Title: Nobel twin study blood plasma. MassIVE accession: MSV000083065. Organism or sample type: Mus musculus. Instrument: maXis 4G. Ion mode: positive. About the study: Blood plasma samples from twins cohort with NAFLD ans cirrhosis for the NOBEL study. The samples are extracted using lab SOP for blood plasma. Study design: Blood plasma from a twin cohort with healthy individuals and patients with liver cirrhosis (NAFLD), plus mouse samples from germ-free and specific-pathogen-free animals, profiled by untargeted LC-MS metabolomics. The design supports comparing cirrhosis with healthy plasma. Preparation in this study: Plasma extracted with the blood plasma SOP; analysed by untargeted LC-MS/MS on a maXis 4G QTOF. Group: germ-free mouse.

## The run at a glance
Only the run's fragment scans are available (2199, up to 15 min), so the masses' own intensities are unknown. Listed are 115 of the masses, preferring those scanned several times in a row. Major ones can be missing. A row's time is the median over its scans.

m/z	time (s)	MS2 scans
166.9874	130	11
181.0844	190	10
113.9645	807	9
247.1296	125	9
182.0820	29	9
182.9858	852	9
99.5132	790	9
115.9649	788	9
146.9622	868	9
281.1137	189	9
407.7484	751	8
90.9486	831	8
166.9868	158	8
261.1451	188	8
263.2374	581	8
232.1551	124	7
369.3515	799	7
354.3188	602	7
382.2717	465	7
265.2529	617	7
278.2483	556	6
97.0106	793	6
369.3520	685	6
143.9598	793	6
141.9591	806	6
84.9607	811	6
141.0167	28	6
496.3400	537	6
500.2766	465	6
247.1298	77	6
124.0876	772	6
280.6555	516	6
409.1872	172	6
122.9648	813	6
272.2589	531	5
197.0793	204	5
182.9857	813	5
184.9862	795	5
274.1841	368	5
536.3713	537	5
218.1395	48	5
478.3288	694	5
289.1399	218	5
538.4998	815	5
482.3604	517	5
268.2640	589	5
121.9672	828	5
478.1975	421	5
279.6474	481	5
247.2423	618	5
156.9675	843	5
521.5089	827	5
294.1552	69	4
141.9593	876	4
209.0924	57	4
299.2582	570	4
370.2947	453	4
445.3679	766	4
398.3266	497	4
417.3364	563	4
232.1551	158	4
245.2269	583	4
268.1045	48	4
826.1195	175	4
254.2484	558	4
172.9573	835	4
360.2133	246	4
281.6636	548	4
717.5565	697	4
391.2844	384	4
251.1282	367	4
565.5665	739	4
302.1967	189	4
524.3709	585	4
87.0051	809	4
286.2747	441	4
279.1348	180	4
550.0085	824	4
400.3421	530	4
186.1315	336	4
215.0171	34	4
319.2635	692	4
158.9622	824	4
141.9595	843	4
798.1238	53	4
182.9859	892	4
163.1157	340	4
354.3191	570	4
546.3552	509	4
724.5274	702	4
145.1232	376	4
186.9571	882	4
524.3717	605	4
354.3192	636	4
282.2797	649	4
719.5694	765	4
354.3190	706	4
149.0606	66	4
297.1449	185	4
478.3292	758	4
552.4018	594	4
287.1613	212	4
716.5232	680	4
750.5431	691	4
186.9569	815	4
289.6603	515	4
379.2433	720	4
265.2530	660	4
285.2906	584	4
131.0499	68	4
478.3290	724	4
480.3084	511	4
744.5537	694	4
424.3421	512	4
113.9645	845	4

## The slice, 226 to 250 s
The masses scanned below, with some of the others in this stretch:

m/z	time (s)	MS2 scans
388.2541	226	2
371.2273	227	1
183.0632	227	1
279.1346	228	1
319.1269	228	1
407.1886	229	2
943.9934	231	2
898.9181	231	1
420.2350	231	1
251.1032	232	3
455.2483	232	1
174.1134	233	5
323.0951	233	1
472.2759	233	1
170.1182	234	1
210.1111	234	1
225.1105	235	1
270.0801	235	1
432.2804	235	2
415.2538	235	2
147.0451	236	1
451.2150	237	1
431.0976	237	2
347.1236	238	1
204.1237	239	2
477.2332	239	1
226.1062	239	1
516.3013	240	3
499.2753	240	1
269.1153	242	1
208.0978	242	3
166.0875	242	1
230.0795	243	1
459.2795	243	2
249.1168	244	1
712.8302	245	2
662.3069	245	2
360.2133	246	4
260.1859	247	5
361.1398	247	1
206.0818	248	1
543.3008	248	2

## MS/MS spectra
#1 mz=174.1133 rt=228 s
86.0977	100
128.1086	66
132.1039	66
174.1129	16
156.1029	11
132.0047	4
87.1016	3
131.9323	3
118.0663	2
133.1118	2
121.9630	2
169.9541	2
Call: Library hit: N-acetyl-l-leucine; C8H15NO3; [M+H]+; O=C(O)C(CC(C)C)NC(C)=O. Ambiguous: N-Acetyl-D-allo-isoleucine (CCC(C)C(NC(C)=O)C(=O)O) fits too. Class: Carboxylic acids and derivatives.
Peaks: m/z 86.0977 C5H12N+ (C3H4O3 lost); m/z 128.1086 C7H14NO+ (CH2O2 lost); m/z 156.1029 C8H14NO2+ (H2O lost); m/z 174.1129 C8H16NO3+ precursor

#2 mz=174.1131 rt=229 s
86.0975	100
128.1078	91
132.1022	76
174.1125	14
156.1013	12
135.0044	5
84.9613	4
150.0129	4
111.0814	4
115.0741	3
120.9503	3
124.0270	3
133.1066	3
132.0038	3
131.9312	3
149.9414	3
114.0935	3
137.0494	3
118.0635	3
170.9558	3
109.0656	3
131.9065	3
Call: Putatively N-acetyl-l-leucine (C8H15NO3, [M+H]+): CC(=O)NC(CC(C)C)C(=O)O Alternative with the same formula: N-Acetyl-D-allo-isoleucine (CCC(C)C(NC(C)=O)C(=O)O). Class: Organic acids and derivatives / Carboxylic acids and derivatives.
Peaks: m/z 86.0975 C5H12N+ (C3H4O3 lost); m/z 128.1078 C7H14NO+ (CH2O2 lost); m/z 132.1022 C6H14NO2+ (C2H2O lost); m/z 174.1125 C8H16NO3+ precursor

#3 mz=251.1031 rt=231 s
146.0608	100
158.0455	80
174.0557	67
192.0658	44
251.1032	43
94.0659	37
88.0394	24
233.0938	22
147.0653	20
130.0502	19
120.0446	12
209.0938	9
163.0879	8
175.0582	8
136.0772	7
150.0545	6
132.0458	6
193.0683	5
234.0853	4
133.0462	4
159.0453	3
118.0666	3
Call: Level 3: C12H14N2O4 | [M+H]+ | CC(=O)NC(CC(=O)c1ccccc1N)C(=O)O or isomer.
Peaks: m/z 88.0394 C3H6NO2+ (C9H9NO2 lost); m/z 94.0659 C6H8N+ (C6H7NO4 lost); m/z 120.0446 C7H6NO+ (C5H9NO3 lost); m/z 130.0502 C5H8NO3+ (C7H7NO lost); m/z 132.0458 C8H6NO+ (C4H9NO3 lost); m/z 136.0772 C8H10NO+ (C4H5NO3 lost); m/z 146.0608 C9H8NO+ (C3H7NO3 lost); m/z 158.0455 C6H8NO4+ (C6H7N lost); m/z 163.0879 C9H11N2O+ (C3H4O3 lost); m/z 174.0557 C10H8NO2+ (C2H7NO2 lost); m/z 192.0658 C10H10NO3+ (C2H5NO lost); m/z 209.0938 C10H13N2O3+ (C2H2O lost); m/z 233.0938 C12H13N2O3+ (H2O lost); m/z 251.1032 C12H15N2O4+ precursor

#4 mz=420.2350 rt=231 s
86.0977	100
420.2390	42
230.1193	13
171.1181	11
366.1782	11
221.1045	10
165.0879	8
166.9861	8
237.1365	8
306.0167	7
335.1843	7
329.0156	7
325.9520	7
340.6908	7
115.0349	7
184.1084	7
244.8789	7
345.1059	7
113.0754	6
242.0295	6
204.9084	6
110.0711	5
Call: Small ions: 171.1181 C13H15+, 110.0711 C5H8N3+, 86.0977 C5H12N+. Possible markers: 86.0977 (leucine or isoleucine immonium).

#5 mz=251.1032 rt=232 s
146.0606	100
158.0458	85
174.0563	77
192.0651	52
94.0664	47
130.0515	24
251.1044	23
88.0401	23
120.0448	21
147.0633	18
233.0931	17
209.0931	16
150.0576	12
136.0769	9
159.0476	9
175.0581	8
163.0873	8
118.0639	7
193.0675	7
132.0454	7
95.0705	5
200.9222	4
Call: C12H14N2O4, [M+H]+: CC(=O)NC(CC(=O)c1ccccc1N)C(=O)O or an isomer (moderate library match).
Peaks: m/z 88.0401 C3H6NO2+ (C9H9NO2 lost); m/z 94.0664 C6H8N+ (C6H7NO4 lost); m/z 120.0448 C7H6NO+ (C5H9NO3 lost); m/z 130.0515 C5H8NO3+ (C7H7NO lost); m/z 132.0454 C8H6NO+ (C4H9NO3 lost); m/z 136.0769 C8H10NO+ (C4H5NO3 lost); m/z 146.0606 C9H8NO+ (C3H7NO3 lost); m/z 158.0458 C6H8NO4+ (C6H7N lost); m/z 163.0873 C9H11N2O+ (C3H4O3 lost); m/z 174.0563 C10H8NO2+ (C2H7NO2 lost); m/z 209.0931 C10H13N2O3+ (C2H2O lost); m/z 233.0931 C12H13N2O3+ (H2O lost); m/z 251.1044 C12H15N2O4+ precursor

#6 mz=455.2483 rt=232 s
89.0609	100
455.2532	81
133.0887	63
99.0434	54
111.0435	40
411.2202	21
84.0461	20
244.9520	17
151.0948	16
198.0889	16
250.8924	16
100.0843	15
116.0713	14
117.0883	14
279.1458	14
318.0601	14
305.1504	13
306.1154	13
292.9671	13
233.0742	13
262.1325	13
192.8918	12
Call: Small ions: 116.0713 C5H10NO2+, 89.0609 C4H9O2+. Possible markers: 89.0609 (polyethylene glycol unit).

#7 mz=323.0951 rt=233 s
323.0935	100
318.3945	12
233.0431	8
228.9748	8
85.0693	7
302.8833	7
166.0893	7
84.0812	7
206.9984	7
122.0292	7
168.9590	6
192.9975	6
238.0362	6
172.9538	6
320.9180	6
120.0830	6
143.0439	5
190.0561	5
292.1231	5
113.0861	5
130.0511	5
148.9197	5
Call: Small ions: 84.0812 C5H10N+. Possible markers: 84.0812 (lysine or pipecolate immonium).

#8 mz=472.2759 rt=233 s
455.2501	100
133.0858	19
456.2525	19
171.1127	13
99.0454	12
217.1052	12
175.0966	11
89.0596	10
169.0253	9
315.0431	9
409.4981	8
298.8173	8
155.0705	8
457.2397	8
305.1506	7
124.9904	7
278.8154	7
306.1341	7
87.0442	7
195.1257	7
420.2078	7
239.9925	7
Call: Small ions: 169.0253 C6H5N2O4+, 99.0454 C5H7O2+, 89.0596 C4H9O2+, 87.0442 C4H7O2+.

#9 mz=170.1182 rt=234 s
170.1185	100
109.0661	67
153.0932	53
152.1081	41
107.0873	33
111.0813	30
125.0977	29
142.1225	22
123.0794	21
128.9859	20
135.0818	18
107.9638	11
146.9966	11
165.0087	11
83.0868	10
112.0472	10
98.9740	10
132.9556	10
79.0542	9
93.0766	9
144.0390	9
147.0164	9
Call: The ion is C9H16NO2+.

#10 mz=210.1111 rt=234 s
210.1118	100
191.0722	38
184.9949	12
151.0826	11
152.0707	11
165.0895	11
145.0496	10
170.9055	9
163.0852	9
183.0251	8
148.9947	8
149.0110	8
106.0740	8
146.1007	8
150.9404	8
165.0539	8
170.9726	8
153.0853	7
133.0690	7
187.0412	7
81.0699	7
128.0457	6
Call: Precursor loses CH3NO to 165.0895, C2H7N to 165.0539, C5H7NO3 to 81.0699. Small ions: 81.0699 C6H9+.

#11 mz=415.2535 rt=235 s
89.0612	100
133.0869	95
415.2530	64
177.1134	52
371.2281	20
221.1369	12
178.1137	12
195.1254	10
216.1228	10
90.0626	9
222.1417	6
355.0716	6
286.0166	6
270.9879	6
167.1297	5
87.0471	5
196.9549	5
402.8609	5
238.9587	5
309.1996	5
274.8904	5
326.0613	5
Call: Small ions: 167.1297 C8H15N4+, 133.0869 C6H13O3+. Possible markers: 133.0869 (polyethylene glycol unit).

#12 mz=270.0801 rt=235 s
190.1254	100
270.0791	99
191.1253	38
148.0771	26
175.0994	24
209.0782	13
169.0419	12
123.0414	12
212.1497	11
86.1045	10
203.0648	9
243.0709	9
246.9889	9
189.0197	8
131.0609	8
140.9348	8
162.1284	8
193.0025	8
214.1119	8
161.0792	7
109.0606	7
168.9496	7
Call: Precursor loses SO3 to 190.1254. Small ions: 162.1284 C11H16N+, 131.0609 C8H7N2+.

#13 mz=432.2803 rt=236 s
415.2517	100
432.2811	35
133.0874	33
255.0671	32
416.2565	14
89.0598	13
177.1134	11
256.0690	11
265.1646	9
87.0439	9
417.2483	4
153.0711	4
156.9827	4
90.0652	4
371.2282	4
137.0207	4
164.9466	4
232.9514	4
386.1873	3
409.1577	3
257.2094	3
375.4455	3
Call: Tentative composition C18H42NO10+. This ion alone may not settle the call.

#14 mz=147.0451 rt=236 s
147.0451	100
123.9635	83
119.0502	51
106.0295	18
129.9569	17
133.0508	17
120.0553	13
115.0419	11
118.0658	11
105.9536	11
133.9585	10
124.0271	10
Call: Precursor loses CO to 119.0502.

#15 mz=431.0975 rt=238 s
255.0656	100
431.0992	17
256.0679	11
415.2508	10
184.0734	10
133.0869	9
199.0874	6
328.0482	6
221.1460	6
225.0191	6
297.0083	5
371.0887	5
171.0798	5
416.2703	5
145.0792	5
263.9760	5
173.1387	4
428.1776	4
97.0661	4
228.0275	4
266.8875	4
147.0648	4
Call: Tentative composition C21H19O10+.
Peaks: m/z 97.0661 C6H9O+; m/z 255.0656 C15H11O4+ (C6H8O6 lost); m/z 431.0992 C21H19O10+ precursor

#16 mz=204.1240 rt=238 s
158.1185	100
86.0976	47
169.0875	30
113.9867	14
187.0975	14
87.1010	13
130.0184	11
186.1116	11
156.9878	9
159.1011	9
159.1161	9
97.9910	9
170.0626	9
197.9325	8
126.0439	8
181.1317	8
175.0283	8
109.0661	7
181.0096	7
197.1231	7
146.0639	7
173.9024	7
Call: The ion is C9H18NO4+. Class: Carboxylic acids and derivatives.
Peaks: m/z 86.0976 C5H12N+ (C4H6O4 lost); m/z 109.0661 C7H9O+; m/z 158.1185 C8H16NO2+ (CH2O2 lost); m/z 169.0875 C9H13O3+ (H2O + NH3 lost); m/z 187.0975 C9H15O4+ (NH3 lost)

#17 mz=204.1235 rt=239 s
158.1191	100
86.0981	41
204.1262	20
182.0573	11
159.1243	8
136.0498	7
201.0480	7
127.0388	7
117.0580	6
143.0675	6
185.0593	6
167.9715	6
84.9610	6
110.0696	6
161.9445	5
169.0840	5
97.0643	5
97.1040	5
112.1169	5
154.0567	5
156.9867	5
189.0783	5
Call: The ion is C9H18NO4+. Class: Carboxylic acids and derivatives.
Peaks: m/z 127.0388 C6H7O3+; m/z 158.1191 C8H16NO2+ (CH2O2 lost); m/z 204.1262 C9H18NO4+ precursor

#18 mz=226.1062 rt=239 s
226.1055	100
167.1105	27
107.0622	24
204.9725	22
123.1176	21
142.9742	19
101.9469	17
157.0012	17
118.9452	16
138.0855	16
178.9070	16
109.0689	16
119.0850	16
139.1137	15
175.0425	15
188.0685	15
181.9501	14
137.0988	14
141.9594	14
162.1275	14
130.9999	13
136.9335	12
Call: Tentative composition C9H17NNaO4+. This ion alone may not settle the call. Some main peaks are unassigned, so the spectrum may be mixed.

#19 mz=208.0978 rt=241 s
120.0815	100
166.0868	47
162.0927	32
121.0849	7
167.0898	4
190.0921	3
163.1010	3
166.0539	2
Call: Putatively N-acetylphenylalanine (C11H13NO3, [M+H]+): CC(=O)NC(Cc1ccccc1)C(=O)O. (Carboxylic acids and derivatives).
Peaks: m/z 120.0815 C8H10N+ phenylalanine immonium; m/z 162.0927 C10H12NO+ (CH2O2 lost); m/z 166.0868 C9H12NO2+ (C2H2O lost)

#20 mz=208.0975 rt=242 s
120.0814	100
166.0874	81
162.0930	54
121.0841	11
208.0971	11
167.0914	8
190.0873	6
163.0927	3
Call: Putatively N-acetylphenylalanine (C11H13NO3, [M+H]+): CC(=O)NC(Cc1ccccc1)C(=O)O. Compound class: Organic acids and derivatives / Carboxylic acids and derivatives.
Peaks: m/z 120.0814 C8H10N+ phenylalanine immonium; m/z 162.0930 C10H12NO+ (CH2O2 lost); m/z 166.0874 C9H12NO2+ (C2H2O lost); m/z 190.0873 C11H12NO2+ (H2O lost); m/z 208.0971 C11H14NO3+ precursor

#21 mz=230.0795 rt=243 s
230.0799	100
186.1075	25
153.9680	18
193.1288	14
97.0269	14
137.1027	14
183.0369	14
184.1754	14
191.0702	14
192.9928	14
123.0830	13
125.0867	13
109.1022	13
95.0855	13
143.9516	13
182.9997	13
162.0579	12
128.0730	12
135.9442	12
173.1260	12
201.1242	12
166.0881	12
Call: Appears at about the same time as scan 19, and the two masses fit one molecule, C11H13NO3, as [M+H]+ there and [M+Na]+ here. So this ion is probably C11H13NNaO3+.

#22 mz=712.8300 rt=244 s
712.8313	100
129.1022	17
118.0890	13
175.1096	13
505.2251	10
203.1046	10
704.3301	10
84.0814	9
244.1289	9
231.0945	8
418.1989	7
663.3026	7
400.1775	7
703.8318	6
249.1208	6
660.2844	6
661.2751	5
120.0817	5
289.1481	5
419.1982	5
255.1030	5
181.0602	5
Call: Small ions: 120.0817 C8H10N+, 84.0814 C5H10N+. Possible markers: 120.0817 (phenylalanine immonium), 84.0814 (lysine or pipecolate immonium).

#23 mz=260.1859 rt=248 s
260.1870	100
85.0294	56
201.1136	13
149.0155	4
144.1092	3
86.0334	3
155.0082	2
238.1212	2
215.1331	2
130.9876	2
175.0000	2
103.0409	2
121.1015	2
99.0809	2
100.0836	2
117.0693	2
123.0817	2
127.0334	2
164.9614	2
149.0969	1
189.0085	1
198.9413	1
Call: The ion is C13H26NO4+.
Peaks: m/z 85.0294 C4H5O2+ (C9H21NO2 lost); m/z 201.1136 C10H17O4+ (C3H9N lost); m/z 260.1870 C13H26NO4+ precursor

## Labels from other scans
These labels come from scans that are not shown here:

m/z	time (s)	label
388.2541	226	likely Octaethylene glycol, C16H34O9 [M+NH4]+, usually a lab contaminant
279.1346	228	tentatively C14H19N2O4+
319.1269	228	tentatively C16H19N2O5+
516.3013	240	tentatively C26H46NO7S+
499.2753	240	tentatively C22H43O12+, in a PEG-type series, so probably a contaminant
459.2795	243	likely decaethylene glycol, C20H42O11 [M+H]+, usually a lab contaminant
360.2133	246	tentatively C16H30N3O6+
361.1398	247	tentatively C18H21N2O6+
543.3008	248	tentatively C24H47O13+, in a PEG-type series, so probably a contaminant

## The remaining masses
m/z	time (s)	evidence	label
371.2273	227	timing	probably [M+H]+ of the molecule that gives 388.2541 (likely Octaethylene glycol), usually a lab contaminant
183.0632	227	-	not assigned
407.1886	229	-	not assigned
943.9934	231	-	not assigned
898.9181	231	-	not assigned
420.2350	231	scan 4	not assigned
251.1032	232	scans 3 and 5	tentatively CC(=O)NC(CC(=O)c1ccccc1N)C(=O)O or an isomer, C12H14N2O4 [M+H]+
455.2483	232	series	probably an ethoxylated polymer, in a series 44.026 Da apart in neutral mass
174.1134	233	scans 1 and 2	putatively N-acetyl-l-leucine or an isomer, C8H15NO3 [M+H]+
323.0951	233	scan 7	not assigned
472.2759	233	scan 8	not assigned
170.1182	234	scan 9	probably C9H16NO2+
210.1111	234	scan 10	not assigned
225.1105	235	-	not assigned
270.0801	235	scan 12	not assigned
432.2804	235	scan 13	tentatively C18H42NO10+
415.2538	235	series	probably an ethoxylated polymer, in a series 44.026 Da apart in neutral mass
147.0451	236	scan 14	not assigned
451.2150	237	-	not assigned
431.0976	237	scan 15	tentatively C21H19O10+
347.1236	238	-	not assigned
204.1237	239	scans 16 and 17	C9H18NO4+
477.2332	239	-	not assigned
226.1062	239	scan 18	tentatively C9H17NNaO4+ (the spectrum may be mixed)
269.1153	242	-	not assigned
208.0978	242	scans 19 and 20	putatively N-acetylphenylalanine, C11H13NO3 [M+H]+
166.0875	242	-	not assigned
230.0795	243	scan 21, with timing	probably [M+Na]+ of the molecule that gives 208.0978 (putatively N-acetylphenylalanine)
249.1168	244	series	probably an ethoxylated polymer, in a series 44.026 Da apart in neutral mass
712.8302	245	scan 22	not assigned
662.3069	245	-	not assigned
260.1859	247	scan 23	C13H26NO4+
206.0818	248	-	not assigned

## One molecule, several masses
- At 226 s, 2 masses probably come from one molecule, likely Octaethylene glycol (C16H34O9), usually a lab contaminant: 388.2541 [M+NH4]+ and 371.2273 [M+H]+.
- At 242 s, 2 masses probably come from one molecule, putatively N-acetylphenylalanine (C11H13NO3): 208.0978 [M+H]+ and 230.0795 [M+Na]+.